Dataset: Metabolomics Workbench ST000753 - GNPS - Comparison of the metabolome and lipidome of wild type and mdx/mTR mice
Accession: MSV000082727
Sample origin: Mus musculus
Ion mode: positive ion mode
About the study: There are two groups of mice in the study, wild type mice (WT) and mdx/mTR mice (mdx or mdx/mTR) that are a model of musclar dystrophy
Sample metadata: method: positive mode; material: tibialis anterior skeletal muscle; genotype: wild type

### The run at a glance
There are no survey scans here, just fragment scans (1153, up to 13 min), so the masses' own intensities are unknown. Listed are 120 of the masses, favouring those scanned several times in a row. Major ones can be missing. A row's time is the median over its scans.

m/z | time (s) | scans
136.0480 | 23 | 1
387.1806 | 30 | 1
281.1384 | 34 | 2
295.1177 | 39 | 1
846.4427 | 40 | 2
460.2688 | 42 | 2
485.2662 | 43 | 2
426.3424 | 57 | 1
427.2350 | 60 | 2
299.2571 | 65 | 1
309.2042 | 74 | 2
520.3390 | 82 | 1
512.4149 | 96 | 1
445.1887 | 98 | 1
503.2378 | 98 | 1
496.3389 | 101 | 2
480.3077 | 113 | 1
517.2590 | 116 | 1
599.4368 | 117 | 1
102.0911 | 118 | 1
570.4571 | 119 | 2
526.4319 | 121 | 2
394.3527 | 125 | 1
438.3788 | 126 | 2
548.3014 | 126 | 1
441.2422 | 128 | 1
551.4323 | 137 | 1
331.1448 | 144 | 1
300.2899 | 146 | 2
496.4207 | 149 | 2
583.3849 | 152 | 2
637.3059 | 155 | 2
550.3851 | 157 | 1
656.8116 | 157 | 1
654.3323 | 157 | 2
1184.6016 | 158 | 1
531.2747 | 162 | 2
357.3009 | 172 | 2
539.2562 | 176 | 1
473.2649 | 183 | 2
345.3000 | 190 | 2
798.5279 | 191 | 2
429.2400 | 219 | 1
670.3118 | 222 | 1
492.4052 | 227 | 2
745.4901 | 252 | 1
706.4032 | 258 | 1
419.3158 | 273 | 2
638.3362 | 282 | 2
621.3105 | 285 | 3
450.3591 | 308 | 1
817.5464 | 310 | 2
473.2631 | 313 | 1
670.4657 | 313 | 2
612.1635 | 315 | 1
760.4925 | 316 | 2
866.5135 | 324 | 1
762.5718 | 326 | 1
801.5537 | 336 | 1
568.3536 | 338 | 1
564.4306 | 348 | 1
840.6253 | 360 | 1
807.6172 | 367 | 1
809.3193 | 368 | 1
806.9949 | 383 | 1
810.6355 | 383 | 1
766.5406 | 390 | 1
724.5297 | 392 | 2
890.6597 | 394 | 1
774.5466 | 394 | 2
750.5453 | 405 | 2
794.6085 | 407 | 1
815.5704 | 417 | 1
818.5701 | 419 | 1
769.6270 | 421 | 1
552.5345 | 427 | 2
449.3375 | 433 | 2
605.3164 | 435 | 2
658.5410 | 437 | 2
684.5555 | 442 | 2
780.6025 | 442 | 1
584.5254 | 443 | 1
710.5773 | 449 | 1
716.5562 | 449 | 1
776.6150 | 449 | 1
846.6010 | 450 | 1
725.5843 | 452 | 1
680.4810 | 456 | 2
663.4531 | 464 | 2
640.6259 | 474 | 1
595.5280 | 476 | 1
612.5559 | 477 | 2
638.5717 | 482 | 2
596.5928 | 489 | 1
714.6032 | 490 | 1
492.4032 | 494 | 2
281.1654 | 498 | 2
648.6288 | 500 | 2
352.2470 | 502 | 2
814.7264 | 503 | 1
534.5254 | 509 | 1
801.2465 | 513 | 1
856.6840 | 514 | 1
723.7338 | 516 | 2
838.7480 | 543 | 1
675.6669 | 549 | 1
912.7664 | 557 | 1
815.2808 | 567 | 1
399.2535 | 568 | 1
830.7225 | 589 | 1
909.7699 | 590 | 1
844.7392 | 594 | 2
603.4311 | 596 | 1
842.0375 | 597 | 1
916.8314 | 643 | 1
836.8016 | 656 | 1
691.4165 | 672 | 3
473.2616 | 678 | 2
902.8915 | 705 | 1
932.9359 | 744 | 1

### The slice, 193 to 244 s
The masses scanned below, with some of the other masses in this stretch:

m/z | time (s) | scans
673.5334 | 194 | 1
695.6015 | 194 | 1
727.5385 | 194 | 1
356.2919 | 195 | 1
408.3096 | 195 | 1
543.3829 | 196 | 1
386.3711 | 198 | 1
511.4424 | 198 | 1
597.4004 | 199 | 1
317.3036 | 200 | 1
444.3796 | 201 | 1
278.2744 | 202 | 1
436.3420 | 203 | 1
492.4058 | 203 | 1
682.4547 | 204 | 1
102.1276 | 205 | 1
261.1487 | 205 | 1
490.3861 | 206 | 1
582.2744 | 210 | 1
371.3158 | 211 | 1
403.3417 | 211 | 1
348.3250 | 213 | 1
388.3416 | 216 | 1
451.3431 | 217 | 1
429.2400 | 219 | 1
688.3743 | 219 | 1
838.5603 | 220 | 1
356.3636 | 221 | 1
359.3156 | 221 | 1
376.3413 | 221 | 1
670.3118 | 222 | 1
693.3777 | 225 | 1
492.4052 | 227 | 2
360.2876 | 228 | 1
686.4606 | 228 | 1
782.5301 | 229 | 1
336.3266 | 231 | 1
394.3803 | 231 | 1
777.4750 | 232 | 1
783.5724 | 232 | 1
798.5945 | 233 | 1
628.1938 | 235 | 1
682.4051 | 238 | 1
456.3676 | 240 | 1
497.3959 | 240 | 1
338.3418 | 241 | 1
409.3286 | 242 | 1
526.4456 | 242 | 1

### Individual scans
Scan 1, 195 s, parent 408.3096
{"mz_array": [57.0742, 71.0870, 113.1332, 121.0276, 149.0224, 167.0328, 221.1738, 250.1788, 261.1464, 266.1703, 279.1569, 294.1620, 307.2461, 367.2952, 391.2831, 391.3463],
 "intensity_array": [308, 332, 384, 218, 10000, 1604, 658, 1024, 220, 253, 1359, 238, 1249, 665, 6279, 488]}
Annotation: Likely formula C24H38O4 ([M+NH4]+, ion C24H42NO4+). Estimated probability 0.86.
Annotated peaks: 149.0224 C8H5O3+ | 167.0328 C8H7O4+ | 221.1738 C11H25O4+ | 250.1788 C15H24NO2+ | 391.2831 C24H39O4+

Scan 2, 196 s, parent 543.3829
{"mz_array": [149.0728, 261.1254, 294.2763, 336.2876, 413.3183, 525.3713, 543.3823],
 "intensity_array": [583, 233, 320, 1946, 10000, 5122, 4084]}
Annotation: Likely formula C29H54N2O5S ([M+H]+, ion C29H55N2O5S+). Estimated probability 0.95. Likely class: Fatty Acyls.
Annotated peaks: 336.2876 C21H38NO2+ | 525.3713 C29H53N2O4S+ | 543.3823 C29H55N2O5S+ precursor
Candidates for C29H54N2O5S [M+H]+, with the chance of each: CCCCCCCCC=CCCCCCCCC(=O)SCCNC(=O)CCNC(=O)C(O)C(C)(C)CO (in silico) 17% | other 83%

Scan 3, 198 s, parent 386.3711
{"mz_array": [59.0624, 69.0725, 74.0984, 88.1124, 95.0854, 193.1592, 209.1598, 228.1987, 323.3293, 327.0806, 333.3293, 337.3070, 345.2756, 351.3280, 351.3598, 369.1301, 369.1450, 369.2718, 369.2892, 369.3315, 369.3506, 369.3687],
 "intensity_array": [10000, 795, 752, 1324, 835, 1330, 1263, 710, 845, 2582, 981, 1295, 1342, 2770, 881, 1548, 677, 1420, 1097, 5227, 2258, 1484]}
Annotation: By mass alone: 95.0854 C7H11+, 88.1124 C5H14N+. No confident formula. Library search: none.

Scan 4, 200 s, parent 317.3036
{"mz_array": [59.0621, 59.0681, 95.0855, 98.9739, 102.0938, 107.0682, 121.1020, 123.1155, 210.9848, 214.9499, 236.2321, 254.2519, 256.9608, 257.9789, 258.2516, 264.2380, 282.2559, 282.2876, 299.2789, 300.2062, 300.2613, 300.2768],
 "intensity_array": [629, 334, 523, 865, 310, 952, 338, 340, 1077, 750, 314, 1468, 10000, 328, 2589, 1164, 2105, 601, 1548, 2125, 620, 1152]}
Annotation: Precursor loses NH3 to 300.2768. By mass alone: 95.0855 C7H11+. No confident formula. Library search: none.

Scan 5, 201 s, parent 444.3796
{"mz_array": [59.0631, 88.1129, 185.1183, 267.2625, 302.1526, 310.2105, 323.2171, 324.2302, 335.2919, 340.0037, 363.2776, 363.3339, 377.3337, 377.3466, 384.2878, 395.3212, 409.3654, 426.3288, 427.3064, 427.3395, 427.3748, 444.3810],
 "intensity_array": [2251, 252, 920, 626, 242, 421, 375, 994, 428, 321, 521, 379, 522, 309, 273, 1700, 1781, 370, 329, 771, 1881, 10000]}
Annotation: By mass alone: 88.1129 C5H14N+. No confident formula. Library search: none.

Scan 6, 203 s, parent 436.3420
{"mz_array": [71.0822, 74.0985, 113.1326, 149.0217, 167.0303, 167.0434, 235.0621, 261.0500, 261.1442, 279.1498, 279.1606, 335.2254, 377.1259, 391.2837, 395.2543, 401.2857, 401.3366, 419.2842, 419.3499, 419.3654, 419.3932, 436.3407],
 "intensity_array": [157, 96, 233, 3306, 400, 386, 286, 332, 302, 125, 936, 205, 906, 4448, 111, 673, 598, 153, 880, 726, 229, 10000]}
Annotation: Best ion formula, uncertain: C26H46NO4+. This scan alone may not settle the call.

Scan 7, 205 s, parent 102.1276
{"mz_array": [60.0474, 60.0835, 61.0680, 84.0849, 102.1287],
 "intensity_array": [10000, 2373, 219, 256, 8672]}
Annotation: Best ion formula, uncertain: C6H16N+.

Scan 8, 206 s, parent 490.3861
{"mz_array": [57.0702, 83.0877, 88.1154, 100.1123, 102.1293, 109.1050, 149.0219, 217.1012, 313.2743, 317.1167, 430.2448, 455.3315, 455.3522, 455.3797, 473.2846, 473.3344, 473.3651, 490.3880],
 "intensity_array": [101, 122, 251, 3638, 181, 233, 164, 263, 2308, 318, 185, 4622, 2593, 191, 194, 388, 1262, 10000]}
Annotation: Best ion formula, uncertain: C30H52NO4+. This scan alone may not settle the call. Estimated probability 0.68.
Annotated peaks: 100.1123 C6H14N+ | 217.1012 C17H13+ | 313.2743 C19H37O3+ | 455.3522 C30H47O3+ | 473.3651 C30H49O4+ | 490.3880 C30H52NO4+ precursor

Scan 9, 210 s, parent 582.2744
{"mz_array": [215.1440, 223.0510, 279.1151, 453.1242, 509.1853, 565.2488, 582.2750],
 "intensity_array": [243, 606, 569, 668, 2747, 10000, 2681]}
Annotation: Best ion formula, uncertain: C29H46NO7P2+. Estimated probability 0.59.
Annotated peaks: 223.0510 C11H12O3P+ | 453.1242 C21H27O7P2+ | 509.1853 C25H35O7P2+ | 565.2488 C29H43O7P2+ | 582.2750 C29H46NO7P2+ precursor

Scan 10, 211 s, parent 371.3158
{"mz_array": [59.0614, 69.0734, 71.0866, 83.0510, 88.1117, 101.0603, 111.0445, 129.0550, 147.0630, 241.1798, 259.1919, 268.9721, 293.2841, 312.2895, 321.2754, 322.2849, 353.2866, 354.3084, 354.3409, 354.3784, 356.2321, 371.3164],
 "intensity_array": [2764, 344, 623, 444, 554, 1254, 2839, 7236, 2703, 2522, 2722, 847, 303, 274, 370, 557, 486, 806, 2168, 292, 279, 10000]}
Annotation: Likely formula C22H42O4 ([M+H]+, ion C22H43O4+). This scan alone may not settle the call. Estimated probability 0.93.
Annotated peaks: 101.0603 C5H9O2+ | 111.0445 C6H7O2+ | 129.0550 C6H9O3+ | 241.1798 C14H25O3+ | 259.1919 C14H27O4+ | 293.2841 C20H37O+ | 371.3164 C22H43O4+ precursor

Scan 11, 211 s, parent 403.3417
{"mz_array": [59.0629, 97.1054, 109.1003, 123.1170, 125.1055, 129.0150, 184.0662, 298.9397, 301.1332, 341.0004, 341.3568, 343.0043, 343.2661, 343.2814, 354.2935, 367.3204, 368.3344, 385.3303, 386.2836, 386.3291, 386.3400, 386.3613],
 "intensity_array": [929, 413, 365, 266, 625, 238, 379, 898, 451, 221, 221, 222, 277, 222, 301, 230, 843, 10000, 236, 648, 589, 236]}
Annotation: Best ion formula, uncertain: C23H47O5+. Estimated probability 0.75.
Annotated peaks: 385.3303 C23H45O4+
Candidates for C23H46O5 [M+H]+, with the chance of each: [2-hydroxy-3-(2-hydroxyethoxy)propyl] octadecanoate, CCCCCCCCCCCCCCCCCC(=O)OCC(O)COCCO 16% | 1,2,3,5-tetrahydroxytricosan-4-one, CCCCCCCCCCCCCCCCCCC(O)C(=O)C(O)C(O)CO 8% | 1,3-bis(1-hydroxydecoxy)propan-2-one, CCCCCCCCCC(O)OCC(=O)COC(O)CCCCCCCCC 6% | 1,3-dihydroxy-2,2-bis(hydroxymethyl)henicosan-4-one, CCCCCCCCCCCCCCCCCC(=O)C(O)C(CO)(CO)CO 5% | other 65%

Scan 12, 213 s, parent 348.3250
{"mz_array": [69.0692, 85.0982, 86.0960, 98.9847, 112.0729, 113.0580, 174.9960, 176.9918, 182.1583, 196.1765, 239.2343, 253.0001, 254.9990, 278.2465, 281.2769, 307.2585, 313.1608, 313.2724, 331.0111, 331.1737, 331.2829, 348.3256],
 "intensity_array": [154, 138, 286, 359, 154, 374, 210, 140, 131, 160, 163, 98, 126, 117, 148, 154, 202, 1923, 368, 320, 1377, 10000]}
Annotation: By mass alone: 86.0960 C5H12N+, 69.0692 C5H9+. No confident formula. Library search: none.

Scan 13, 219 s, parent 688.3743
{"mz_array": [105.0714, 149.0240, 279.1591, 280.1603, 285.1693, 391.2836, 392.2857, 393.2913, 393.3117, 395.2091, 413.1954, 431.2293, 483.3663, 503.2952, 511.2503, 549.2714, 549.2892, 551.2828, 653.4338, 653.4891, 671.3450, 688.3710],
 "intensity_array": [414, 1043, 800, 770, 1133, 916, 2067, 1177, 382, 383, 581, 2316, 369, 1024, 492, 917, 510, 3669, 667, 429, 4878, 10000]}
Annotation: Precursor loses NH3 to 671.3450. No confident formula. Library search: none.

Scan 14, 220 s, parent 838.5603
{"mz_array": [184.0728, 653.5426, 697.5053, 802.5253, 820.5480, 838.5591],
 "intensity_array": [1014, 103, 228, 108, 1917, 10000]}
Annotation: Probably PC 38:6;O2, C46H80NO10P, as [M+H]+. Estimated probability 0.81.
Annotated peaks: 184.0728 C5H15NO4P+ | 820.5480 C46H79NO9P+ | 838.5591 C46H81NO10P+ precursor

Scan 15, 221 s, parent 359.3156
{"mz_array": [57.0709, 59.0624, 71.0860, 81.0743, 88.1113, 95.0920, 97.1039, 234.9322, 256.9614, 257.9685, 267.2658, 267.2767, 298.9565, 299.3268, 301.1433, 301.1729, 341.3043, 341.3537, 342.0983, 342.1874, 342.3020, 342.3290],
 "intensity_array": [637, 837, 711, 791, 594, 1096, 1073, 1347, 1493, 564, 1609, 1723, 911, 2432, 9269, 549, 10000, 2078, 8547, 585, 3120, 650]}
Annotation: A weak lead: MG 18:0, C21H42O4, [M+H]+.

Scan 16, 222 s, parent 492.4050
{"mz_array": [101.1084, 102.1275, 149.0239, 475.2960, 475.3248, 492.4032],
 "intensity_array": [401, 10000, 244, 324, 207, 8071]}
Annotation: Best ion formula, uncertain: C30H54NO4+. This scan alone may not settle the call. Estimated probability 0.74.
Annotated peaks: 102.1275 C6H16N+ | 492.4032 C30H54NO4+ precursor

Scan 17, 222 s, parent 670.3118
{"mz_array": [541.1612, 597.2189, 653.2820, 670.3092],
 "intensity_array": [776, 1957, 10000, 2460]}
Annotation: Precursor loses NH3 to 653.2820. Tentative formulas, best first: C38H44N3O8+, score 0.17. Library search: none.

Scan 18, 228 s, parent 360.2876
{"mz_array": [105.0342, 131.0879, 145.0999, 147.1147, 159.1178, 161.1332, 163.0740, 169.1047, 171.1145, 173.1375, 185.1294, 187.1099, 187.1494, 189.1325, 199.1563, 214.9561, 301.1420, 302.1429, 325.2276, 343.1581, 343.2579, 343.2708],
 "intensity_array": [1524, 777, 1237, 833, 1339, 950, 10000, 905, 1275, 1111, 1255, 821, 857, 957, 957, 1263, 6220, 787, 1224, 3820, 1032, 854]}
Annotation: Best ion formula, uncertain: C23H38NO2+. This scan alone may not settle the call.

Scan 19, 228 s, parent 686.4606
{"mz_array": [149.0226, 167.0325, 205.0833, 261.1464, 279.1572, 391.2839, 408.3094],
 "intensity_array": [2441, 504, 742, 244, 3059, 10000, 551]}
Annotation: Best ion formula, uncertain: C40H64NO8+. Another ion of the same compound would help confirm this. Estimated probability 0.60.
Annotated peaks: 149.0226 C8H5O3+ | 279.1572 C16H23O4+ | 391.2839 C24H39O4+ | 408.3094 C24H42NO4+

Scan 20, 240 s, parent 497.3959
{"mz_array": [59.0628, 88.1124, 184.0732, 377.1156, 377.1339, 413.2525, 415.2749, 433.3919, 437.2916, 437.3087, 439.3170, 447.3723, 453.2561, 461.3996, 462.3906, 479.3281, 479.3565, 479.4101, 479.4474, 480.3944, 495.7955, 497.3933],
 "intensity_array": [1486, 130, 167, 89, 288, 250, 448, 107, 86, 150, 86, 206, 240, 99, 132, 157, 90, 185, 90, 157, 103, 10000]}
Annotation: Composition C28H53N2O5+; not identified further. Another ion of the same compound would help confirm this.

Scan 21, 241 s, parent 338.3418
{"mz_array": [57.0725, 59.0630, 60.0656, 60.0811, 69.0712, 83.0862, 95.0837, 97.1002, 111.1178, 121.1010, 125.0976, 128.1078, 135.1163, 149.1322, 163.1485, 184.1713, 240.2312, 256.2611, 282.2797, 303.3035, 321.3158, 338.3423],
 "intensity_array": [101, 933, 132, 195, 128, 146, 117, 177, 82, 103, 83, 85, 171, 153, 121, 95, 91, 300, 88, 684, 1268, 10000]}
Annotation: A weak lead: FA 22:1 amide, C22H43NO, [M+H]+. Estimated probability 0.65.
Annotated peaks: 60.0811 C3H10N+ | 83.0862 C6H11+ | 97.1002 C7H13+ | 111.1178 C8H15+ | 121.1010 C9H13+ | 128.1078 C7H14NO+ | 135.1163 C10H15+ | 149.1322 C11H17+ | 163.1485 C12H19+ | 240.2312 C15H30NO+ | 282.2797 C18H36NO+ | 303.3035 C22H39+ | 321.3158 C22H41O+ | 338.3423 C22H44NO+ precursor

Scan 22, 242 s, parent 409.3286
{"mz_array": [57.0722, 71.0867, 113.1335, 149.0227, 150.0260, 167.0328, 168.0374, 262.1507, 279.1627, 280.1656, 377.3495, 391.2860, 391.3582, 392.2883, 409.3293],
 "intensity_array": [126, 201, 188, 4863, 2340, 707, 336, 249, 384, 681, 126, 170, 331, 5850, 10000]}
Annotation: Best ion formula, uncertain: C23H46NaO4+. Another ion of the same compound would help confirm this.

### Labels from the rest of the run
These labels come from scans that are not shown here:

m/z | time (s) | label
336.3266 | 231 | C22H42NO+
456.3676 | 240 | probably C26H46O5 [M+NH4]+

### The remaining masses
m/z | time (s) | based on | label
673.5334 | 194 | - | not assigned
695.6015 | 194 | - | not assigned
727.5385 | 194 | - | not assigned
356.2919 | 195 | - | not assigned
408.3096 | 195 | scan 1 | probably C24H38O4 [M+NH4]+
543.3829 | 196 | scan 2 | probably C29H54N2O5S [M+H]+
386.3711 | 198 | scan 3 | not assigned
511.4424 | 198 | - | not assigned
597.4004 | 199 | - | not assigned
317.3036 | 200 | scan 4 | not assigned
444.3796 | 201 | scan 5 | not assigned
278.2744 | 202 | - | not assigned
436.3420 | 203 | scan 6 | tentatively C26H46NO4+
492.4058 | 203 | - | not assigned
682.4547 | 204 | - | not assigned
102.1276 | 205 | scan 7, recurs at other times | tentatively C6H16N+ (perhaps background, or a peak's tail)
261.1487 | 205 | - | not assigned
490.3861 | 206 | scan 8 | tentatively C30H52NO4+
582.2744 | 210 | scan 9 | tentatively C29H46NO7P2+
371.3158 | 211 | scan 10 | probably C22H42O4 [M+H]+
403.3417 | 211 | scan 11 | tentatively C23H47O5+
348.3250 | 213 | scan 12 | not assigned
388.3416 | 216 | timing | probably [M+NH4]+ of the molecule that gives 371.3158 (C22H42O4)
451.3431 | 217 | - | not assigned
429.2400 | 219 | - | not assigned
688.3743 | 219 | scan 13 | not assigned
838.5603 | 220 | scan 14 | likely PC 38:6;O2, C46H80NO10P [M+H]+
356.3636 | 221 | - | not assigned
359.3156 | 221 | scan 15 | tentatively MG 18:0, C21H42O4 [M+H]+
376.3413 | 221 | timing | probably [M+NH4]+ of the molecule that gives 359.3156 (tentatively MG 18:0)
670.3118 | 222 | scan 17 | not assigned
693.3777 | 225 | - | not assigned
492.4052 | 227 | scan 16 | tentatively C30H54NO4+
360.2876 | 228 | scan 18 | tentatively C23H38NO2+
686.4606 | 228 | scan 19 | tentatively C40H64NO8+
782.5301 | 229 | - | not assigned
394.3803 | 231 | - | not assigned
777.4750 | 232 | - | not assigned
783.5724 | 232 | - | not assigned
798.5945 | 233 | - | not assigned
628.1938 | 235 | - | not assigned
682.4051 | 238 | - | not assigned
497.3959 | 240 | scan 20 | probably C28H53N2O5+
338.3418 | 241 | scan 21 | tentatively FA 22:1 amide, C22H43NO [M+H]+, usually a lab contaminant
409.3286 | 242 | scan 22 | tentatively C23H46NaO4+
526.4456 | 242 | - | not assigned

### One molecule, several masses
- At 211 s, 2 masses probably come from one molecule, C22H42O4: 371.3158 [M+H]+ and 388.3416 [M+NH4]+.
- At 221 s, 2 masses probably come from one molecule, tentatively MG 18:0 (C21H42O4): 359.3156 [M+H]+ and 376.3413 [M+NH4]+.